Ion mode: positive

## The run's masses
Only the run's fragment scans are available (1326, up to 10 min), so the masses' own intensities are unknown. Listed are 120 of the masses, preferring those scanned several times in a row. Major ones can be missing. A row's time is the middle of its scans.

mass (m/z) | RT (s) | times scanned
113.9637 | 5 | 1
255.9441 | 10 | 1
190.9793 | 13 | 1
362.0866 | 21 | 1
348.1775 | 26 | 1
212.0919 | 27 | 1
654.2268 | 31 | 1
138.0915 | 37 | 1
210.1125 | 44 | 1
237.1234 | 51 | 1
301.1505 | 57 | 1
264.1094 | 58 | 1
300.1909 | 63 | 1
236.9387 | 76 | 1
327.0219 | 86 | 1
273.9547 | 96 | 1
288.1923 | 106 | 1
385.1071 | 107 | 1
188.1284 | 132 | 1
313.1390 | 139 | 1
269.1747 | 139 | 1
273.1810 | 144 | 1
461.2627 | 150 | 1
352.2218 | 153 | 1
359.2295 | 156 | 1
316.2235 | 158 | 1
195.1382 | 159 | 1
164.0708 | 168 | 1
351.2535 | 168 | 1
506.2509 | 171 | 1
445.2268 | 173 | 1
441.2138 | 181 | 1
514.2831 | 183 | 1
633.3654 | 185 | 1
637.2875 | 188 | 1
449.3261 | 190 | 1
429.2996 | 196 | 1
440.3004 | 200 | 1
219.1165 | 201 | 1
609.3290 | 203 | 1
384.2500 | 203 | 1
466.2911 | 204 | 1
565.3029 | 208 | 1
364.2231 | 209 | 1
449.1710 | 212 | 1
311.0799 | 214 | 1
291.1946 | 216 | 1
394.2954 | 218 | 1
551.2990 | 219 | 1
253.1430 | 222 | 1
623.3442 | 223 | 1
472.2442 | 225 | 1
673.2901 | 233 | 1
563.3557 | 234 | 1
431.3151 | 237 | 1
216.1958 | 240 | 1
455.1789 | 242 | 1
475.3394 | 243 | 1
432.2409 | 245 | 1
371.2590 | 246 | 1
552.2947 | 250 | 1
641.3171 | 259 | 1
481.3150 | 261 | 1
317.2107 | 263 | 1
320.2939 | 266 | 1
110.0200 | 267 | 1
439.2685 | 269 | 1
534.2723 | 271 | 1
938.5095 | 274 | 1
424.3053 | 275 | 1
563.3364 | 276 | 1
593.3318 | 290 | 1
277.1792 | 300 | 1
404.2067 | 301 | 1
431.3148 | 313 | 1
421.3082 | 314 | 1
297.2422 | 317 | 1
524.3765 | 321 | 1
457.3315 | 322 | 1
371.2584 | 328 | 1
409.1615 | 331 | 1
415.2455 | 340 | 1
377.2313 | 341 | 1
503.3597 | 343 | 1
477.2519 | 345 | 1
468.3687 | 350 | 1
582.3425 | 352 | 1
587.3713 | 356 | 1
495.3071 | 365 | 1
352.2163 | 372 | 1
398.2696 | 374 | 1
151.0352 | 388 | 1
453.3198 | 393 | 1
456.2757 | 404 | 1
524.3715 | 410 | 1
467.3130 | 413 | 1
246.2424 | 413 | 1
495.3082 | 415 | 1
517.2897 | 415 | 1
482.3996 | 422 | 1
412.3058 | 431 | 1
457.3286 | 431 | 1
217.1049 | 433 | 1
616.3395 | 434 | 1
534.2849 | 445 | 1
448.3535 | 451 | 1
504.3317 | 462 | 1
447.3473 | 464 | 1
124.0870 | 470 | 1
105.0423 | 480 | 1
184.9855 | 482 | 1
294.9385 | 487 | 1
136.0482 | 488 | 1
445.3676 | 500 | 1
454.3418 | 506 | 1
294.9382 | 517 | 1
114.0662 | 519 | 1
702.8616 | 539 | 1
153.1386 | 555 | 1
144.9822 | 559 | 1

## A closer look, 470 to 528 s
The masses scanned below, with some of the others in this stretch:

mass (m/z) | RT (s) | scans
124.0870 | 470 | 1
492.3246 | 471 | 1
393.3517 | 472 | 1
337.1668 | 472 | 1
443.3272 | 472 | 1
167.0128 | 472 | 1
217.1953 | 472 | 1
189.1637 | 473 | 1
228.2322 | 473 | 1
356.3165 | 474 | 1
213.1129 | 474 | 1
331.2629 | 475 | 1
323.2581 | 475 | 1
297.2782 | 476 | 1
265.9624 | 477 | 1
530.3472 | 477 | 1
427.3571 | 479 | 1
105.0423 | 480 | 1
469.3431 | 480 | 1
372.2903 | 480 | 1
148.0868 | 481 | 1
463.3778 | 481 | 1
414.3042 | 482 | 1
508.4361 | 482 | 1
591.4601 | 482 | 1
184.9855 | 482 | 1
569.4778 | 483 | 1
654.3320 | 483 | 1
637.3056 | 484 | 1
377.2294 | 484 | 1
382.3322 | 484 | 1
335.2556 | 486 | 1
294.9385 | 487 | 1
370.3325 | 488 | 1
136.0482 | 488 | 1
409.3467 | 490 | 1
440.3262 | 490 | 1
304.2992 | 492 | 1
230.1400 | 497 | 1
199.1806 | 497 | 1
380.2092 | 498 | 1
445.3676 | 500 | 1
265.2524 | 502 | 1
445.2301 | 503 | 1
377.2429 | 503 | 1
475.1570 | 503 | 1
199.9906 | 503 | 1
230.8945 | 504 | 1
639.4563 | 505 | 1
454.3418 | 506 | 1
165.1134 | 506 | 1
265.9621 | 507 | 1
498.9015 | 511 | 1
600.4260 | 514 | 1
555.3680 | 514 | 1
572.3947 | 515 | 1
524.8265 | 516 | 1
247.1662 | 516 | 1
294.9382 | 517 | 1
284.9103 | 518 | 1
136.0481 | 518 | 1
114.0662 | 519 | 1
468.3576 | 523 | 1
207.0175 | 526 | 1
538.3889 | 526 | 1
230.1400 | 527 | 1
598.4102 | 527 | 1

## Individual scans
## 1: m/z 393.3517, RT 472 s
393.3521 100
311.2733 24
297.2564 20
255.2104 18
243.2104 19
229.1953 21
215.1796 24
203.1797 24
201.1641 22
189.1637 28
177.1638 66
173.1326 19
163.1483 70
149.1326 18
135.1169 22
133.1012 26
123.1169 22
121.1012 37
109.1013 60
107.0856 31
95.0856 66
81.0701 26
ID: Composition C29H45+; not identified further. Confidence 1.00.
Annotated peaks: 81.0701 = C6H9+; 95.0856 = C7H11+; 107.0856 = C8H11+; 109.1013 = C8H13+; 121.1012 = C9H13+; 123.1169 = C9H15+; 133.1012 = C10H13+; 135.1169 = C10H15+; 149.1326 = C11H17+; 163.1483 = C12H19+; 173.1326 = C13H17+; 177.1638 = C13H21+; 189.1637 = C14H21+; 201.1641 = C15H21+; 203.1797 = C15H23+; 215.1796 = C16H23+; 229.1953 = C17H25+; 243.2104 = C18H27+; 255.2104 = C19H27+; 297.2564 = C22H33+; 311.2733 = C23H35+; 393.3521 = precursor

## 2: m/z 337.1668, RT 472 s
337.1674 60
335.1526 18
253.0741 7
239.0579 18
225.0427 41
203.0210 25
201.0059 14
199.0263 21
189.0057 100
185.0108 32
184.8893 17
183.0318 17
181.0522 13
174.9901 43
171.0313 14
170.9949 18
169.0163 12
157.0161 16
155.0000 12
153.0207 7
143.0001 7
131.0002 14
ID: Reads as metal adduct ion. Confidence 0.88.

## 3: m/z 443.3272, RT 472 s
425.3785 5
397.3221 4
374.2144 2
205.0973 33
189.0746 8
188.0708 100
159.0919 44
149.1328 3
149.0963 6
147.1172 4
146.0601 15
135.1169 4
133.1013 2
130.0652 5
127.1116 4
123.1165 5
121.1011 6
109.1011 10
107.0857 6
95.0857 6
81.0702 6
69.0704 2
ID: [M+H]+ of C27H42N2O3. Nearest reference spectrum C16:0 N-Acyl Tryptophan, CCCCCCCCCCCCCCCC(=O)NC(Cc1c[nH]c2ccccc12)C(=O)O; the fit is partial, so an isomer is as likely. Chain, branch and double-bond positions are not determined.
Annotated peaks: 81.0702 = C6H9+; 95.0857 = C7H11+; 109.1011 = C8H13+; 130.0652 = C9H8N+; 146.0601 = C9H8NO+; 159.0919 = C10H11N2+; 188.0708 = C11H10NO2+; 205.0973 = C11H13N2O2+; 397.3221 = C26H41N2O+

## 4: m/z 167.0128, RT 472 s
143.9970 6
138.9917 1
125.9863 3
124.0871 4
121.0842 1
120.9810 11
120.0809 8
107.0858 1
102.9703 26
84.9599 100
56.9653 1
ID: Reads as inorganic or metal-containing ion. Confidence 0.80.

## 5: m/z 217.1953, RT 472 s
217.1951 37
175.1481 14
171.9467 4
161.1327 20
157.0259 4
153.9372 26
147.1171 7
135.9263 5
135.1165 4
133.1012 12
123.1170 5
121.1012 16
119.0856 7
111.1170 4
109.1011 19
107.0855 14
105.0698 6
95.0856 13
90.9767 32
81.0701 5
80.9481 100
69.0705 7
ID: Composition C16H25+; not identified further.

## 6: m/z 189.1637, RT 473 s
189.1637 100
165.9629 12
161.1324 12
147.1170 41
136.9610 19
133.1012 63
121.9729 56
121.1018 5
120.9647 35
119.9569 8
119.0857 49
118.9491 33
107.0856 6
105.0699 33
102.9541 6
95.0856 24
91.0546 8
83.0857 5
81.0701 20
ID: Tentative composition C14H21+. This spectrum alone may not be enough to confirm it. Confidence 0.79.
Annotated peaks: 81.0701 = C6H9+; 83.0857 = C6H11+; 91.0546 = C7H7+; 95.0856 = C7H11+; 105.0699 = C8H9+; 107.0856 = C8H11+; 119.0857 = C9H11+; 121.1018 = C9H13+; 133.1012 = C10H13+; 147.1170 = C11H15+; 161.1324 = C12H17+; 189.1637 = precursor

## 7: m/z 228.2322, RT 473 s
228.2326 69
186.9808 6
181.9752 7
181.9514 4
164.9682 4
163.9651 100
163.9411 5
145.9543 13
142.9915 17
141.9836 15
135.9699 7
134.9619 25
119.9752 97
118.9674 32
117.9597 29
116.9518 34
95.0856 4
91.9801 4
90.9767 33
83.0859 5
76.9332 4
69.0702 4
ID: Reads as inorganic or metal-containing ion. Confidence 0.80.

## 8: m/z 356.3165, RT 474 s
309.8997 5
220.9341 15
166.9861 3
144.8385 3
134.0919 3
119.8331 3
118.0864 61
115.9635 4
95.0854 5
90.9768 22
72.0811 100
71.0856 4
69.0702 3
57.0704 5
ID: C21H42NO3+; most likely C21H41NO3 as [M+H]+. No structure assigned. Confidence 0.96.
Annotated peaks: 57.0704 = C4H9+; 71.0856 = C5H11+; 72.0811 = C4H10N+; 95.0854 = C7H11+; 118.0864 = C5H12NO2+

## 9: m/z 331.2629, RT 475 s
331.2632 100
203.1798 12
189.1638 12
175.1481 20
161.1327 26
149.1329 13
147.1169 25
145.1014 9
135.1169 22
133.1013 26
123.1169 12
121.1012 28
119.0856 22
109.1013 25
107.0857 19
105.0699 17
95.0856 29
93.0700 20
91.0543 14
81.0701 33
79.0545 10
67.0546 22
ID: Tentatively the lipid FA 22:4;O (C22H36O3, [M+H-H2O]+). Confidence 0.84.
Annotated peaks: 67.0546 = C5H7+; 79.0545 = C6H7+; 81.0701 = C6H9+; 91.0543 = C7H7+; 93.0700 = C7H9+; 95.0856 = C7H11+; 105.0699 = C8H9+; 107.0857 = C8H11+; 109.1013 = C8H13+; 119.0856 = C9H11+; 121.1012 = C9H13+; 123.1169 = C9H15+; 133.1013 = C10H13+; 135.1169 = C10H15+; 145.1014 = C11H13+; 147.1169 = C11H15+; 149.1329 = C11H17+; 161.1327 = C12H17+; 175.1481 = C13H19+; 189.1638 = C14H21+; 203.1798 = C15H23+; 331.2632 = precursor

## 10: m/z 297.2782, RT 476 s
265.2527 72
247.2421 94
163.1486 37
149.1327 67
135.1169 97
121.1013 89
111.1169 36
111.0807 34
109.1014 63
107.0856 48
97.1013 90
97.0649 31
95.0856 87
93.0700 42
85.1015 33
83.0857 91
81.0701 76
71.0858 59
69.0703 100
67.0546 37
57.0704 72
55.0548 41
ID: Tentatively the lipid FA 18:1 methyl ester (C19H36O2, [M+H]+). Confidence 0.65.
Annotated peaks: 55.0548 = C4H7+; 57.0704 = C4H9+; 67.0546 = C5H7+; 69.0703 = C5H9+; 71.0858 = C5H11+; 81.0701 = C6H9+; 83.0857 = C6H11+; 85.1015 = C6H13+; 93.0700 = C7H9+; 95.0856 = C7H11+; 97.0649 = C6H9O+; 97.1013 = C7H13+; 107.0856 = C8H11+; 109.1014 = C8H13+; 111.0807 = C7H11O+; 111.1169 = C8H15+; 121.1013 = C9H13+; 135.1169 = C10H15+; 149.1327 = C11H17+; 163.1486 = C12H19+; 247.2421 = C18H31+; 265.2527 = C18H33O+

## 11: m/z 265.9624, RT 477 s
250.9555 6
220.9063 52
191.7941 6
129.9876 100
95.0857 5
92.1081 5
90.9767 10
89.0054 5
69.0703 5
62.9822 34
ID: Reads as inorganic or metal-containing ion. Confidence 0.80.

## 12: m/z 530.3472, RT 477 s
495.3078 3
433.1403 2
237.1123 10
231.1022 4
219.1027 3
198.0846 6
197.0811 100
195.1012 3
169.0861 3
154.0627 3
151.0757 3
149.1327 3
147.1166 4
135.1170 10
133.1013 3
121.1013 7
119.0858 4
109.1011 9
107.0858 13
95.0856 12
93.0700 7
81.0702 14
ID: Tentative composition C31H48NO6+. Confidence 0.70.
Annotated peaks: 81.0702 = C6H9+; 93.0700 = C7H9+; 95.0856 = C7H11+; 107.0858 = C8H11+; 109.1011 = C8H13+; 121.1013 = C9H13+; 135.1170 = C10H15+; 197.0811 = C10H13O4+; 237.1123 = C13H17O4+

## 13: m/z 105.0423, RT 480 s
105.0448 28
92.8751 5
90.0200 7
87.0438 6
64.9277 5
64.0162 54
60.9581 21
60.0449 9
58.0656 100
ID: By mass alone: 60.0449 C2H6NO+. No formula scored well. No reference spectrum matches.

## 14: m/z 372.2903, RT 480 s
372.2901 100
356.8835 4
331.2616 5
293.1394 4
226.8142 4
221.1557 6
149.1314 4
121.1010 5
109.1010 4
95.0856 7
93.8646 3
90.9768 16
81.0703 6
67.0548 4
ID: Tentative composition C24H38NO2+.

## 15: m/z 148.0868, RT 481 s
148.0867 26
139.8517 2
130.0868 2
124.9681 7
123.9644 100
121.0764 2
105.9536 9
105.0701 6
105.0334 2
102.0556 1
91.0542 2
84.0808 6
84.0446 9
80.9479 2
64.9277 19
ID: Tentative composition C8H10N3+. A better scan would help confirm this. Some main peaks are unassigned, so the spectrum may be mixed.

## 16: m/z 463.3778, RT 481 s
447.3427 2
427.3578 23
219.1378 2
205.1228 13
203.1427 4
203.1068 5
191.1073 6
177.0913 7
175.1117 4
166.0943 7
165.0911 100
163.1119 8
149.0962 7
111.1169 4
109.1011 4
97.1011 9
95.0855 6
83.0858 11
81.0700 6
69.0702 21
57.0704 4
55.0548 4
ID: Tentatively Cc1c(C)c2c(c(C)c1O)CCC(C)(CCCC(C)CCCC(C)(O)CCCC(C)(C)O)O2 or a related isomer (C29H50O4, [M+H]+). Confidence 0.51.
Chance of each structure for C29H50O4 [M+H]+: Cc1c(C)c2c(c(C)c1O)CCC(C)(CCCC(C)CCCC(C)(O)CCCC(C)(C)O)O2 (15%); Cc1c(C)c2c(c(C)c1O)CCC(C)(CCCC(C)CC(O)CC(C)CCCC(C)(C)O)O2 (5%); not listed (80%)
Annotated peaks: 57.0704 = C4H9+; 69.0702 = C5H9+; 81.0700 = C6H9+; 83.0858 = C6H11+; 95.0855 = C7H11+; 97.1011 = C7H13+; 111.1169 = C8H15+; 149.0962 = C10H13O+; 163.1119 = C11H15O+; 165.0911 = C10H13O2+; 175.1117 = C12H15O+; 177.0913 = C11H13O2+; 191.1073 = C12H15O2+; 203.1068 = C13H15O2+; 205.1228 = C13H17O2+; 427.3578 = C29H47O2+

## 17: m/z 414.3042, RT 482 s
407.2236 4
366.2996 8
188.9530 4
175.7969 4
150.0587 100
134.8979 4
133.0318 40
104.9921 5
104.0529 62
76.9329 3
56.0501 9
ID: Probably FA 18:1 amide of methionine, C23H43NO3S, as [M+H]+. Confidence 0.79.
Annotated peaks: 56.0501 = C3H6N+; 104.0529 = C4H10NS+; 133.0318 = C5H9O2S+; 150.0587 = C5H12NO2S+; 366.2996 = C22H40NO3+

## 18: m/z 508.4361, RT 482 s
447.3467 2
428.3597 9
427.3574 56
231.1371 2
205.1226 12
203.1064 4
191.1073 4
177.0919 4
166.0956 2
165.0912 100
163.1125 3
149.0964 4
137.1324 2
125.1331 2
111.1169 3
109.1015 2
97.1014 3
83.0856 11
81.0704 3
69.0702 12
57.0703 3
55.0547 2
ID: C31H58NO4+; most likely C31H54O4 as [M+NH4]+. No structure assigned. Confidence 0.86.
Annotated peaks: 69.0702 = C5H9+; 83.0856 = C6H11+; 165.0912 = C10H13O2+; 177.0919 = C11H13O2+; 191.1073 = C12H15O2+; 205.1226 = C13H17O2+; 427.3574 = C29H47O2+

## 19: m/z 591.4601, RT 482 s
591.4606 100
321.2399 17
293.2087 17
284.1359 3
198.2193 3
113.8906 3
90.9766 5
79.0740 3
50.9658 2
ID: C34H64NaO6+; most likely C34H64O6 as [M+Na]+. No structure assigned. Another ion of the same compound would help confirm this. Confidence 0.79.
Annotated peaks: 293.2087 = C16H30NaO3+; 321.2399 = C18H34NaO3+; 591.4606 = precursor

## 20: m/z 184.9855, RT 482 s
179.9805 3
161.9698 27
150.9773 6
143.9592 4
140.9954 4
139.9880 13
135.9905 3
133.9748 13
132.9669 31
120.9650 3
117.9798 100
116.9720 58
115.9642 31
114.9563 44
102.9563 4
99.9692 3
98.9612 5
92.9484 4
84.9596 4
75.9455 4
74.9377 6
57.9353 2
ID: Reads as inorganic or metal-containing ion. Confidence 0.80.

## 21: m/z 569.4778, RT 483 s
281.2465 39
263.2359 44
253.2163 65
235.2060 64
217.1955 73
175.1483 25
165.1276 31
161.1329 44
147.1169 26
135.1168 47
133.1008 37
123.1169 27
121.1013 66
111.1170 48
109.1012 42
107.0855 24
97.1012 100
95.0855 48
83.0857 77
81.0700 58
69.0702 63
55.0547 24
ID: Appears at about the same time as scan 19, and together they fit one molecule, C34H64O6, as [M+Na]+ there and [M+H]+ here. That would make the ion C34H65O6+.
Annotated peaks: 55.0547 = C4H7+; 69.0702 = C5H9+; 81.0700 = C6H9+; 83.0857 = C6H11+; 95.0855 = C7H11+; 97.1012 = C7H13+; 107.0855 = C8H11+; 109.1012 = C8H13+; 111.1170 = C8H15+; 121.1013 = C9H13+; 123.1169 = C9H15+; 133.1008 = C10H13+; 135.1168 = C10H15+; 147.1169 = C11H15+; 161.1329 = C12H17+; 165.1276 = C11H17O+; 175.1483 = C13H19+; 217.1955 = C16H25+; 235.2060 = C16H27O+; 253.2163 = C16H29O2+; 263.2359 = C18H31O+; 281.2465 = C18H33O2+

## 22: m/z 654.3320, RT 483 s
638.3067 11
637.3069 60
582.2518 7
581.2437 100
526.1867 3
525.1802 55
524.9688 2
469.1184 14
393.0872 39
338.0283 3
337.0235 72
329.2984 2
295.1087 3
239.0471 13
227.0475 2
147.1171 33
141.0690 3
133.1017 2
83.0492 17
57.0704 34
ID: Tentatively CC(C)(C)c1ccc(OP2(=O)OCC3(CO2)COP(=O)(Oc2ccc(C(C)(C)C)cc2C(C)(C)C)OC3)c(C(C)(C)C)c1 (C33H50O8P2, [M+NH4]+). Confidence 0.65.
Chance of each structure for C33H50O8P2 [M+NH4]+: CC(C)(C)c1ccc(OP2(=O)OCC3(CO2)COP(=O)(Oc2ccc(C(C)(C)C)cc2C(C)(C)C)OC3)c(C(C)(C)C)c1 (65%); not listed (35%)
Annotated peaks: 57.0704 = C4H9+; 83.0492 = C5H7O+; 147.1171 = C11H15+; 239.0471 = C11H12O4P+; 337.0235 = C11H15O8P2+; 393.0872 = C15H23O8P2+; 469.1184 = C21H27O8P2+; 525.1802 = C25H35O8P2+; 581.2437 = C29H43O8P2+; 637.3069 = C33H51O8P2+

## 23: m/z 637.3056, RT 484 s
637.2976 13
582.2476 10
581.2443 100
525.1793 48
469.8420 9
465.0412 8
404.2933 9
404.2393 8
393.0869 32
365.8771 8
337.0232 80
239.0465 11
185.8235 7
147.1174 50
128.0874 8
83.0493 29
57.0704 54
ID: Elutes with scan 22, and together they fit one molecule, C33H50O8P2, as [M+NH4]+ there and [M+H]+ here. So this ion is probably C33H51O8P2+.
Annotated peaks: 57.0704 = C4H9+; 83.0493 = C5H7O+; 147.1174 = C11H15+; 239.0465 = C11H12O4P+; 337.0232 = C11H15O8P2+; 393.0869 = C15H23O8P2+; 525.1793 = C25H35O8P2+; 581.2443 = C29H43O8P2+

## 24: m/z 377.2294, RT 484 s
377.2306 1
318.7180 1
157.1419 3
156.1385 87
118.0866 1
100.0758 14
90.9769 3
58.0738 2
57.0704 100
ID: By mass alone: 156.1385 C9H18NO+, 57.0704 C4H9+. Candidate ion formulas, none certain: C17H33N2O7+, score 0.13. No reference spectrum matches.

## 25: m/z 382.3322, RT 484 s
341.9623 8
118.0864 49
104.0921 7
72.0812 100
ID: Tentatively the lipid FA 18:1 amide of norvaline (C23H43NO3, [M+H]+). Confidence 0.51.
Annotated peaks: 72.0812 = C4H10N+; 118.0864 = C5H12NO2+

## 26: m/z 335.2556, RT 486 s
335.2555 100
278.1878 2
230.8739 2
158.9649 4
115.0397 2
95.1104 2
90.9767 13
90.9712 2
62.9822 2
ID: Composition C19H36NaO3+; not identified further. Another ion of the same compound would help confirm this.

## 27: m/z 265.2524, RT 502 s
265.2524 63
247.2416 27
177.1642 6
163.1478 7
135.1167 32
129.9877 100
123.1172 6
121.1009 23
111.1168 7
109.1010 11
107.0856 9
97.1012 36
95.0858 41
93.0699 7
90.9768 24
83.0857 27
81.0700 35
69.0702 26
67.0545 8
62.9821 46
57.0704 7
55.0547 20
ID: Tentative composition C18H33O+. Confidence 0.58. Likely class: Fatty Acyls.
Annotated peaks: 55.0547 = C4H7+; 57.0704 = C4H9+; 67.0545 = C5H7+; 69.0702 = C5H9+; 81.0700 = C6H9+; 83.0857 = C6H11+; 93.0699 = C7H9+; 95.0858 = C7H11+; 97.1012 = C7H13+; 107.0856 = C8H11+; 109.1010 = C8H13+; 111.1168 = C8H15+; 121.1009 = C9H13+; 123.1172 = C9H15+; 135.1167 = C10H15+; 163.1478 = C12H19+; 177.1642 = C13H21+; 247.2416 = C18H31+; 265.2524 = precursor

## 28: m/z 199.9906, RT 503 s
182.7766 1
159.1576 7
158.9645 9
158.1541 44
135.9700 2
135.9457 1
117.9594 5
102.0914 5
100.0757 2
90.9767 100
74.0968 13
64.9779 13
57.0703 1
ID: Reads as inorganic or metal-containing ion. A better scan would help confirm this. Confidence 0.78.

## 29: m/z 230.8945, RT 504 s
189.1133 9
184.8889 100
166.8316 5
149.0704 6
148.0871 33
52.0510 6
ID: Reads as inorganic or metal-containing ion. A better scan would help confirm this. Confidence 0.78.

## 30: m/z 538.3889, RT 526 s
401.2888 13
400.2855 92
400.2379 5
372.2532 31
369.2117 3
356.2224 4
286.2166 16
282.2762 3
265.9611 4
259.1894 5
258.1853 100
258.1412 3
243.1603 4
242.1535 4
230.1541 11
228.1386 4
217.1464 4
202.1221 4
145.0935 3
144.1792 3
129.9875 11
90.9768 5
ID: Candidate ion formulas, none certain: C34H52NO4+, score 0.72. If C34H52NO4+: fragment formulas: 400.2855 C25H38NO3+, 372.2532 C23H34NO3+, 286.2166 C19H28NO+, 258.1853 C17H24NO+, 243.1603 C13H23O4+, 230.1541 C15H20NO+, 228.1386 C15H18NO+. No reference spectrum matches.

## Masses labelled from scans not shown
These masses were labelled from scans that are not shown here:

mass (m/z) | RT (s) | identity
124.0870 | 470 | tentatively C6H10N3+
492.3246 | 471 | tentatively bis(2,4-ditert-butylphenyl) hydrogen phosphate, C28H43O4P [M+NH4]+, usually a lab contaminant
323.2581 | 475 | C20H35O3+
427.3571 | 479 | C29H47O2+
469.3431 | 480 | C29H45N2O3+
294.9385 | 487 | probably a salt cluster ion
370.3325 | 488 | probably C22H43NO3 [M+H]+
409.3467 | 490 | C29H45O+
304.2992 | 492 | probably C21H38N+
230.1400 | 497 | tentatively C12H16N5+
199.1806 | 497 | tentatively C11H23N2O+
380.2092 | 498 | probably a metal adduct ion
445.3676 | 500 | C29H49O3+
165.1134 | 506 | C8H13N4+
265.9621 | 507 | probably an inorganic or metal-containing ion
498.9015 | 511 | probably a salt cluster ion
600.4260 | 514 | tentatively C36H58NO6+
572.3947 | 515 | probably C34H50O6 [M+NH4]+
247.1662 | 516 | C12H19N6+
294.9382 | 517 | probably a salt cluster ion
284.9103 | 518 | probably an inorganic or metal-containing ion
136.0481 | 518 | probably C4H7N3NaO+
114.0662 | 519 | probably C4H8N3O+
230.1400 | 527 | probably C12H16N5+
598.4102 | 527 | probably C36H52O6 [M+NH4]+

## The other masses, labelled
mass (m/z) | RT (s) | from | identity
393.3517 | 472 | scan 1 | C29H45+
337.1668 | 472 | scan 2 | probably a metal adduct ion
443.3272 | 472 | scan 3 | tentatively C16:0 N-Acyl Tryptophan or an isomer, C27H42N2O3 [M+H]+
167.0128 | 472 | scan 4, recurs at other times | probably an inorganic or metal-containing ion (perhaps background, or a peak's tail)
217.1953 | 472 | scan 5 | probably C16H25+
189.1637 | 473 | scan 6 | tentatively C14H21+
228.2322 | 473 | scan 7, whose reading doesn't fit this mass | unknown
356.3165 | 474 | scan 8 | probably C21H41NO3 [M+H]+
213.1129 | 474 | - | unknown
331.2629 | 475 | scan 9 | tentatively FA 22:4;O, C22H36O3 [M+H-H2O]+
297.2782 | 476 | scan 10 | tentatively FA 18:1 methyl ester, C19H36O2 [M+H]+
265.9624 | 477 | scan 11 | probably an inorganic or metal-containing ion
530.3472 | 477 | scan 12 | tentatively C31H48NO6+
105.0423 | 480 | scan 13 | unknown
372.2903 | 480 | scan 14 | tentatively C24H38NO2+
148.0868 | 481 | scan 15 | tentatively C8H10N3+ (the spectrum may be mixed)
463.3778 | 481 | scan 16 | tentatively Cc1c(C)c2c(c(C)c1O)CCC(C)(CCCC(C)CCCC(C)(O)CCCC(C)(C)O)O2 or an isomer, C29H50O4 [M+H]+
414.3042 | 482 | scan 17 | likely FA 18:1 amide of methionine, C23H43NO3S [M+H]+
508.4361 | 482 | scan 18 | probably C31H54O4 [M+NH4]+
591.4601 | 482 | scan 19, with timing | probably [M+Na]+ of the molecule that gives 569.4778 (C34H64O6)
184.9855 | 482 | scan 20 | probably an inorganic or metal-containing ion
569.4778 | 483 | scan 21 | probably C34H64O6 [M+H]+
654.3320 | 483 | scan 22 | tentatively CC(C)(C)c1ccc(OP2(=O)OCC3(CO2)COP(=O)(Oc2ccc(C(C)(C)C)cc2C(C)(C)C)OC3)c(C(C)(C)C)c1, C33H50O8P2 [M+NH4]+, usually a lab contaminant
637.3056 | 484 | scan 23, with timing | probably [M+H]+ of the molecule that gives 654.3320 (C33H50O8P2), usually a lab contaminant
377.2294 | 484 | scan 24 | unknown
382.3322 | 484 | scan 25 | tentatively FA 18:1 amide of norvaline, C23H43NO3 [M+H]+
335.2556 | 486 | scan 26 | probably C19H36NaO3+
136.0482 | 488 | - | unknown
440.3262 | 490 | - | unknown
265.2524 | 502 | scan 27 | tentatively C18H33O+
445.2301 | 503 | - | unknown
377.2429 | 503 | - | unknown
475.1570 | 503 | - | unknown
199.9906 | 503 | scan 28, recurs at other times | probably an inorganic or metal-containing ion (perhaps background, or a peak's tail)
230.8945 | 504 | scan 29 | probably an inorganic or metal-containing ion
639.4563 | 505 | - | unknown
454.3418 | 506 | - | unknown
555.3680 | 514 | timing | probably [M+H]+ of the molecule that gives 572.3947 (C34H50O6)
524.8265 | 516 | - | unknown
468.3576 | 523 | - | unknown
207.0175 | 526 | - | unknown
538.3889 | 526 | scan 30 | unknown

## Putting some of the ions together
- At 483 s, 2 masses probably come from one molecule, C34H64O6: 569.4778 [M+H]+ and 591.4601 [M+Na]+.
- At 483 s, 2 masses probably come from one molecule, tentatively CC(C)(C)c1ccc(OP2(=O)OCC3(CO2)COP(=O)(Oc2ccc(C(C)(C)C)cc2C(C)(C)C)OC3)c(C(C)(C)C)c1 (C33H50O8P2), usually a lab contaminant: 654.3320 [M+NH4]+ and 637.3056 [M+H]+.
- At 515 s, 2 masses probably come from one molecule, C34H50O6: 572.3947 [M+NH4]+ and 555.3680 [M+H]+.